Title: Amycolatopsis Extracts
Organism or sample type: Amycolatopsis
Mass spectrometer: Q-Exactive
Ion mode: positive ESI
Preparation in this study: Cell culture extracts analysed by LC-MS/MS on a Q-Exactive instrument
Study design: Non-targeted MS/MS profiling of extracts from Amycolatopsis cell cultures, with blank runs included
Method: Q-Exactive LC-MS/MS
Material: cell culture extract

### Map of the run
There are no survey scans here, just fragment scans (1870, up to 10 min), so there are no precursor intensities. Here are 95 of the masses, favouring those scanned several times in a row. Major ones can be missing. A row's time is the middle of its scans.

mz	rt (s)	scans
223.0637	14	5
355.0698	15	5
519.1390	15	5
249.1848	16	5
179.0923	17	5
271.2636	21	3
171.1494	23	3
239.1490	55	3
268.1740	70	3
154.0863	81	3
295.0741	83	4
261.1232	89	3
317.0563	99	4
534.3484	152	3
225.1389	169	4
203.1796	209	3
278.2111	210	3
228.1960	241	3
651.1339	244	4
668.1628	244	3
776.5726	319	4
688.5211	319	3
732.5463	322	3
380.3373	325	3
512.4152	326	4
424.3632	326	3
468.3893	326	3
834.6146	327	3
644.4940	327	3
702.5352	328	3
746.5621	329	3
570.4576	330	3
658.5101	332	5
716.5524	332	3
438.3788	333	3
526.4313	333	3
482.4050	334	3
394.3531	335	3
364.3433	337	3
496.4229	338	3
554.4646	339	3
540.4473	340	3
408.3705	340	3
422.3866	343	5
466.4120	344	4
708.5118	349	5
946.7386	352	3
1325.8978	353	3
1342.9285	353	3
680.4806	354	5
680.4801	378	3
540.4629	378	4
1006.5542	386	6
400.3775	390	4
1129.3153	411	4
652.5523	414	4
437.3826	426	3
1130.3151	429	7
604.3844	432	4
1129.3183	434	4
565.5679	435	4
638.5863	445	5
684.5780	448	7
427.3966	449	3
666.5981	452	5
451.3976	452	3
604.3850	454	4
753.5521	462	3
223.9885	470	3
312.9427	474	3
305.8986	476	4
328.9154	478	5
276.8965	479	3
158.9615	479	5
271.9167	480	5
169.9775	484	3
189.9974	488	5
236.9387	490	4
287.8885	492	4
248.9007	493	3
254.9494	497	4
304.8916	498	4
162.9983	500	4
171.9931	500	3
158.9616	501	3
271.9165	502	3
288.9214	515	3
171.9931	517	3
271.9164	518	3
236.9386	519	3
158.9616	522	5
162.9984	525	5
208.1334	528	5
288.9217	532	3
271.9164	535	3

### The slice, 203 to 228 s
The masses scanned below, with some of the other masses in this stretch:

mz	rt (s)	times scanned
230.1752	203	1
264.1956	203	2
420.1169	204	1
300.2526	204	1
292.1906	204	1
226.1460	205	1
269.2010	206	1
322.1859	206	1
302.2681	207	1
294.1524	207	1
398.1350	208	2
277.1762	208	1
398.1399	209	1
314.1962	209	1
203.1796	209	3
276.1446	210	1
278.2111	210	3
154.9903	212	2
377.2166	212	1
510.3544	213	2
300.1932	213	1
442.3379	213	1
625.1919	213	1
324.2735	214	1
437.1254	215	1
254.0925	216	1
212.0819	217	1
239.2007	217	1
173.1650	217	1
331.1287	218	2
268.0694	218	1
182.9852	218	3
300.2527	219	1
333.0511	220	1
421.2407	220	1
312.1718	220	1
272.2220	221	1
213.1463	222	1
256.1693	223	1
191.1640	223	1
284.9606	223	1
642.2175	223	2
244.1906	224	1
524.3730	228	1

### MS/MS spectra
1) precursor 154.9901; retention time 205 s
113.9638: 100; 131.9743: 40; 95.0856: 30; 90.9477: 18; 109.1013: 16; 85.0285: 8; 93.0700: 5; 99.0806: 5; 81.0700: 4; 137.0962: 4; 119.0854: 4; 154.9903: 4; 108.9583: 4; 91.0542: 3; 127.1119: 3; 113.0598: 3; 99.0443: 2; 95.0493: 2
Probably not a sample metabolite as such: iron adduct ion, FeC4H7N2O+.

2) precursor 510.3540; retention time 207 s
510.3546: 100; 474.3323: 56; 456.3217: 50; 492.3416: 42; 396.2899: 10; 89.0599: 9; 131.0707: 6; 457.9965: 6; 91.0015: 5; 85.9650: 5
Best ion formula, uncertain: C27H48N3O6+.
Fragment ions: 131.0707 C6H11O3+; 396.2899 C26H38NO2+; 456.3217 C27H42N3O3+ (3 H2O lost); 474.3323 C27H44N3O4+ (2 H2O lost); 492.3416 C27H46N3O5+ (H2O lost); 510.3546 C27H48N3O6+ (precursor)
Possible structures for C27H47N3O6 [M+H]+ (probability): CCCCCC(O)C=CC1C(O)CC(=NNC(=O)CCC(NC)C(C)=O)C1CCCCCCC(=O)O (14%); CCCCCC(O)C=CC1C(CCCCCCC(=O)O)=C(NNC(=O)CCC(NC)C(C)=O)CC1O (7%); something else (79%)

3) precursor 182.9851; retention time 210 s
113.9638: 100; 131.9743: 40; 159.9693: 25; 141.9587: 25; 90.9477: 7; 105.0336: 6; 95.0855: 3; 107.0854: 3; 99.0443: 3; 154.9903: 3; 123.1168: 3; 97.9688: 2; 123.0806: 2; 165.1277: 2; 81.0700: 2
Likely inorganic or metal-containing ion.

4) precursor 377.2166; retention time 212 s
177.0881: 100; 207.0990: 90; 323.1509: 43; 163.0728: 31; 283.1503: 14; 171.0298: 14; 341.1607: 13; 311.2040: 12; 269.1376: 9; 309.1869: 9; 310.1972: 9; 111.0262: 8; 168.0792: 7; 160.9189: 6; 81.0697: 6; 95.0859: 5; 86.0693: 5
[M+H]+ of C14H28N6O6, probably COCN(CO)c1nc(N(COC)COC)nc(N(COC)COC)n1.
Fragment ions: 81.0697 C6H9+; 95.0859 C7H11+; 163.0728 C6H7N6+; 207.0990 C8H11N6O+; 283.1503 C11H19N6O3+; 309.1869 C10H25N6O5+ (C4H4O lost); 310.1972 C12H28N3O6+ (C2HN3 lost); 311.2040 C10H27N6O5+ (C4H2O lost)
Possible structures for C14H28N6O6 [M+H]+ (probability): COCN(CO)c1nc(N(COC)COC)nc(N(COC)COC)n1 (89%); something else (11%)

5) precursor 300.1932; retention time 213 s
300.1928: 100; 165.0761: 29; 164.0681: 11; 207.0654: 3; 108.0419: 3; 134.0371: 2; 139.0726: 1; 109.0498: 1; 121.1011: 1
Best ion formula, uncertain: C17H27NNaO2+.
Fragment ions: 108.0419 C4H7NNaO+; 139.0726 C6H12NaO2+; 164.0681 C7H11NNaO2+; 300.1928 C17H27NNaO2+ (precursor)

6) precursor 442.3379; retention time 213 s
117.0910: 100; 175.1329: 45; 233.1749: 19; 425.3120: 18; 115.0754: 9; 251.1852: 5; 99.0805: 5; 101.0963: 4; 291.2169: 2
[M+NH4]+ of C21H44O8, probably PPG (7), CC(O)COC(C)COC(C)COC(C)COC(C)COC(C)COC(C)CO.
Fragment ions: 99.0805 C6H11O+; 115.0754 C6H11O2+; 117.0910 C6H13O2+; 175.1329 C9H19O3+; 233.1749 C12H25O4+; 251.1852 C12H27O5+; 425.3120 C21H45O8+ (NH3 lost)
Possible structures for C21H44O8 [M+NH4]+ (probability): PPG (7), CC(O)COC(C)COC(C)COC(C)COC(C)COC(C)COC(C)CO (76%); CC(O)COCC(C)OCC(C)OCC(C)OCC(C)OCC(C)OCC(C)O (4%); something else (20%)

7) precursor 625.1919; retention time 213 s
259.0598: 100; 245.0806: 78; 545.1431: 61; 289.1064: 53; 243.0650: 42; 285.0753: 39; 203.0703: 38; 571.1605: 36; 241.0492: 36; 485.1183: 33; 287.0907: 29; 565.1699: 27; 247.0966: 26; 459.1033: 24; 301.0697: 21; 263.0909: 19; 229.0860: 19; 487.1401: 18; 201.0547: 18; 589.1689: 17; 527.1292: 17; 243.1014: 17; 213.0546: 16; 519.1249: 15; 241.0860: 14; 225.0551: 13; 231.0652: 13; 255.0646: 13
Best ion formula, uncertain: C32H33O13+.
Fragment ions: 201.0547 C12H9O3+; 203.0703 C12H11O3+; 213.0546 C13H9O3+; 225.0551 C14H9O3+; 229.0860 C14H13O3+; 231.0652 C13H11O4+; 241.0492 C14H9O4+; 241.0860 C15H13O3+; 243.0650 C14H11O4+; 243.1014 C15H15O3+; 245.0806 C14H13O4+; 247.0966 C14H15O4+; 255.0646 C15H11O4+; 259.0598 C14H11O5+; 263.0909 C14H15O5+; 285.0753 C16H13O5+; 287.0907 C16H15O5+; 289.1064 C16H17O5+; 301.0697 C16H13O6+; 487.1401 C28H23O8+; 545.1431 C30H25O10+; 565.1699 C30H29O11+ (C2H4O2 lost); 571.1605 C32H27O10+ (3 H2O lost); 589.1689 C32H29O11+ (2 H2O lost)
Possible structures for C32H32O13 [M+H]+ (probability): COC(=O)C12OC3=CCC(c4ccc5c(c4O)C(O)=C4C(=O)CC(C)C(O)C4(C(=O)OC)O5)C=C3C(O)=C1C(=O)CC(C)C2O (21%); COC(=O)C12OC3=CCC(c4ccc5c(c4O)C(=O)C4=C(O)CC(C)C(O)C4(C(=O)OC)O5)C=C3C(=O)C1=C(O)CC(C)C2O (5%); something else (74%)

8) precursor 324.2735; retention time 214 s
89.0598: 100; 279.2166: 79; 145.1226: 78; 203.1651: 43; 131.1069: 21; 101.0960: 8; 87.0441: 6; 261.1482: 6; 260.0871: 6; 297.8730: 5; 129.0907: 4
Precursor loses C2H7N to 279.2166. Small ions: 89.0598 C4H9O2+, 87.0441 C4H7O2+. No formula scored well. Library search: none.

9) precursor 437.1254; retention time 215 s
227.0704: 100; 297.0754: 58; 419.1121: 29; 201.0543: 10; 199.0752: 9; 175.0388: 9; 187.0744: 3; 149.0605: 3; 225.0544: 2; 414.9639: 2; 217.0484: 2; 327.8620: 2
Tentative formulas, best first: C24H21O8+, score 0.67; C25H17N4O4+, score 0.24. If C24H21O8+: peaks explained: 419.1121 C24H19O7+, 297.0754 C17H13O5+, 227.0704 C14H11O3+, 201.0543 C12H9O3+, 199.0752 C13H11O2+, 175.0388 C10H7O3+. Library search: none.

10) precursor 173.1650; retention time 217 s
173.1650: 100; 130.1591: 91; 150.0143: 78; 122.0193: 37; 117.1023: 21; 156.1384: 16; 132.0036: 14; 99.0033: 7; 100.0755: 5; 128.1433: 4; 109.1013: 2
Tentatively 1,1-dibutylurea, CCCCN(CCCC)C(N)=O (C9H20N2O, [M+H]+).

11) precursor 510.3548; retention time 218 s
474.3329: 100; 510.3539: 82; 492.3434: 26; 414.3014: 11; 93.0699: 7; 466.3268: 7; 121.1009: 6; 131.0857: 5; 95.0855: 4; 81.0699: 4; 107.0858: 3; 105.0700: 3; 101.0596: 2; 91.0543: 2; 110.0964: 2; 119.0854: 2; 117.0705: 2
Best ion formula, uncertain: C27H48N3O6+.
Fragment ions: 81.0699 C6H9+; 93.0699 C7H9+; 95.0855 C7H11+; 121.1009 C9H13+; 131.0857 C10H11+; 414.3014 C26H40NO3+; 466.3268 C25H44N3O5+ (C2H4O lost); 474.3329 C27H44N3O4+ (2 H2O lost); 492.3434 C27H46N3O5+ (H2O lost); 510.3539 C27H48N3O6+ (precursor)

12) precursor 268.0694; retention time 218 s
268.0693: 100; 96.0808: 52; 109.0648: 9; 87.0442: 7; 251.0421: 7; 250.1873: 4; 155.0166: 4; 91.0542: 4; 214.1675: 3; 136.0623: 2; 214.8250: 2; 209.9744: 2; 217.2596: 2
The ion is C12H11N3NaO3+. Another ion of the same compound would help confirm this.

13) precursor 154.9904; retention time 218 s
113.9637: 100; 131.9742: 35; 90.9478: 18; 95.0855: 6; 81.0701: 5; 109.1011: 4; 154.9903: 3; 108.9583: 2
Probably not a sample metabolite as such: iron adduct ion, FeC4H7N2O+.

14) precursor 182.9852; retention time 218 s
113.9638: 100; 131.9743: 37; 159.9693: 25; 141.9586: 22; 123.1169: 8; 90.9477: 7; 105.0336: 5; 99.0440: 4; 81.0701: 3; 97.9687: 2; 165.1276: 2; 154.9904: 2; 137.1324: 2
Likely inorganic or metal-containing ion.

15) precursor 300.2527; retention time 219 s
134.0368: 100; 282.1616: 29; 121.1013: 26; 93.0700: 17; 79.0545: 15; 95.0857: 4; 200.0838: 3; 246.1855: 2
Small ions: 93.0700 C7H9+, 79.0545 C6H7+. No formula scored well. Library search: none.

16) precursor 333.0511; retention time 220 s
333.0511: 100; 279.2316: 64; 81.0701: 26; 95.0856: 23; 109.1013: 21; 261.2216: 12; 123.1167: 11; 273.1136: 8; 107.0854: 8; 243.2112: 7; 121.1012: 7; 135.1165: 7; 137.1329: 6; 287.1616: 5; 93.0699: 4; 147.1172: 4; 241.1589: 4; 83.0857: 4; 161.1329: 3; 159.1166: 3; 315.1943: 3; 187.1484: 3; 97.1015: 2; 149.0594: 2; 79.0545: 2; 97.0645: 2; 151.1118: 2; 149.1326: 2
Small ions: 123.1167 C9H15+, 121.1012 C9H13+, 109.1013 C8H13+, 107.0854 C8H11+, 95.0856 C7H11+, 93.0699 C7H9+, 83.0857 C6H11+, 81.0701 C6H9+. No formula scored well. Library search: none.

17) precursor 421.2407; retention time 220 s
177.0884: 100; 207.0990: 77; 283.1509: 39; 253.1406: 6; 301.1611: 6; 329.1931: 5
[M+H]+ of C16H32N6O7, probably COCOCN(COC)c1nc(N(COC)COC)nc(N(COC)COC)n1. Class: Organonitrogen compounds.
Fragment ions: 177.0884 C7H9N6+; 207.0990 C8H11N6O+; 253.1406 C9H21N2O6+; 283.1509 C10H23N2O7+; 301.1611 C11H21N6O4+; 329.1931 C13H25N6O4+ (C3H8O3 lost)
Possible structures for C16H32N6O7 [M+H]+ (probability): COCOCN(COC)c1nc(N(COC)COC)nc(N(COC)COC)n1 (76%); something else (24%)

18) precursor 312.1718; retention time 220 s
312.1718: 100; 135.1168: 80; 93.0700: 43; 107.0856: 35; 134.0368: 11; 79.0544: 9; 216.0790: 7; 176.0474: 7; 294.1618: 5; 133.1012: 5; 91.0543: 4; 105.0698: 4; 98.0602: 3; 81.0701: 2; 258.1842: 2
Small ions: 135.1168 C10H15+, 133.1012 C10H13+, 107.0856 C8H11+, 93.0700 C7H9+, 91.0543 C7H7+, 79.0544 C6H7+. Tentative formulas, best first: C17H27ClNO2+, score 0.30. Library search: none.

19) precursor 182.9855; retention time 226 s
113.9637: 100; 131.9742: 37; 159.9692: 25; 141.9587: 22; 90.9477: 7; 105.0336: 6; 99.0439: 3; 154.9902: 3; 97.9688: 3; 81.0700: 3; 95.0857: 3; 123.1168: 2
Likely inorganic or metal-containing ion.

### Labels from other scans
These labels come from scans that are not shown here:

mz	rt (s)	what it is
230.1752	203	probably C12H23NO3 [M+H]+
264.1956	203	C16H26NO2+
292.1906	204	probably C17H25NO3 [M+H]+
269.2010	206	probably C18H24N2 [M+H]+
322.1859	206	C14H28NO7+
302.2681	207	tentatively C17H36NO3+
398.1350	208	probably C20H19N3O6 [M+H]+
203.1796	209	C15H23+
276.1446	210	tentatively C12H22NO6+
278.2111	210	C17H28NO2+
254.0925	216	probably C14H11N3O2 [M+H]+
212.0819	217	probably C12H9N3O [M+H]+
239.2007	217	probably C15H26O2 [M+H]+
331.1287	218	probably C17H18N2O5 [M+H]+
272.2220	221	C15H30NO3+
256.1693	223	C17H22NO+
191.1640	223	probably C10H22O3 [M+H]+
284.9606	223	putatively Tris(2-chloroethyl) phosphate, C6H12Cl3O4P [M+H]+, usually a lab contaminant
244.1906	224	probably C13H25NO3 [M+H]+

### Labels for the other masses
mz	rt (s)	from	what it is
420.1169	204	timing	probably [M+Na]+ of the molecule that gives 398.1350 (C20H19N3O6)
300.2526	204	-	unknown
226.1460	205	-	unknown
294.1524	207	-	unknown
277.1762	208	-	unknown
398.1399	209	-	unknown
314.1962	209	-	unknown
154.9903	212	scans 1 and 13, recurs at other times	probably an iron adduct ion (perhaps background, or a peak's tail)
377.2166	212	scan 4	likely COCN(CO)c1nc(N(COC)COC)nc(N(COC)COC)n1, C14H28N6O6 [M+H]+, usually a lab contaminant
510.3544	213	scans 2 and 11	tentatively C27H48N3O6+
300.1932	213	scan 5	tentatively C17H27NNaO2+
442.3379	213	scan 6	likely PPG (7), C21H44O8 [M+NH4]+, usually a lab contaminant
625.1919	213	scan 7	tentatively C32H33O13+
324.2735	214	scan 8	unknown
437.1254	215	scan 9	unknown
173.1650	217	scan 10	tentatively 1,1-dibutylurea, C9H20N2O [M+H]+
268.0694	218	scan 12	probably C12H11N3NaO3+
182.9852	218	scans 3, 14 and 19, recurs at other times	probably an inorganic or metal-containing ion (perhaps background, or a peak's tail)
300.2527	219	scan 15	unknown
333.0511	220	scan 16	unknown
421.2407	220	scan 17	likely COCOCN(COC)c1nc(N(COC)COC)nc(N(COC)COC)n1, C16H32N6O7 [M+H]+, usually a lab contaminant
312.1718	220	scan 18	unknown
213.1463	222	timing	probably [M+Na]+ of the molecule that gives 191.1640 (C10H22O3)
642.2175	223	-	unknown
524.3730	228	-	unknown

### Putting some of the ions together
- At 208 s, 2 masses probably come from one molecule, C20H19N3O6: 398.1350 [M+H]+ and 420.1169 [M+Na]+.
- At 223 s, 2 masses probably come from one molecule, C10H22O3: 191.1640 [M+H]+ and 213.1463 [M+Na]+.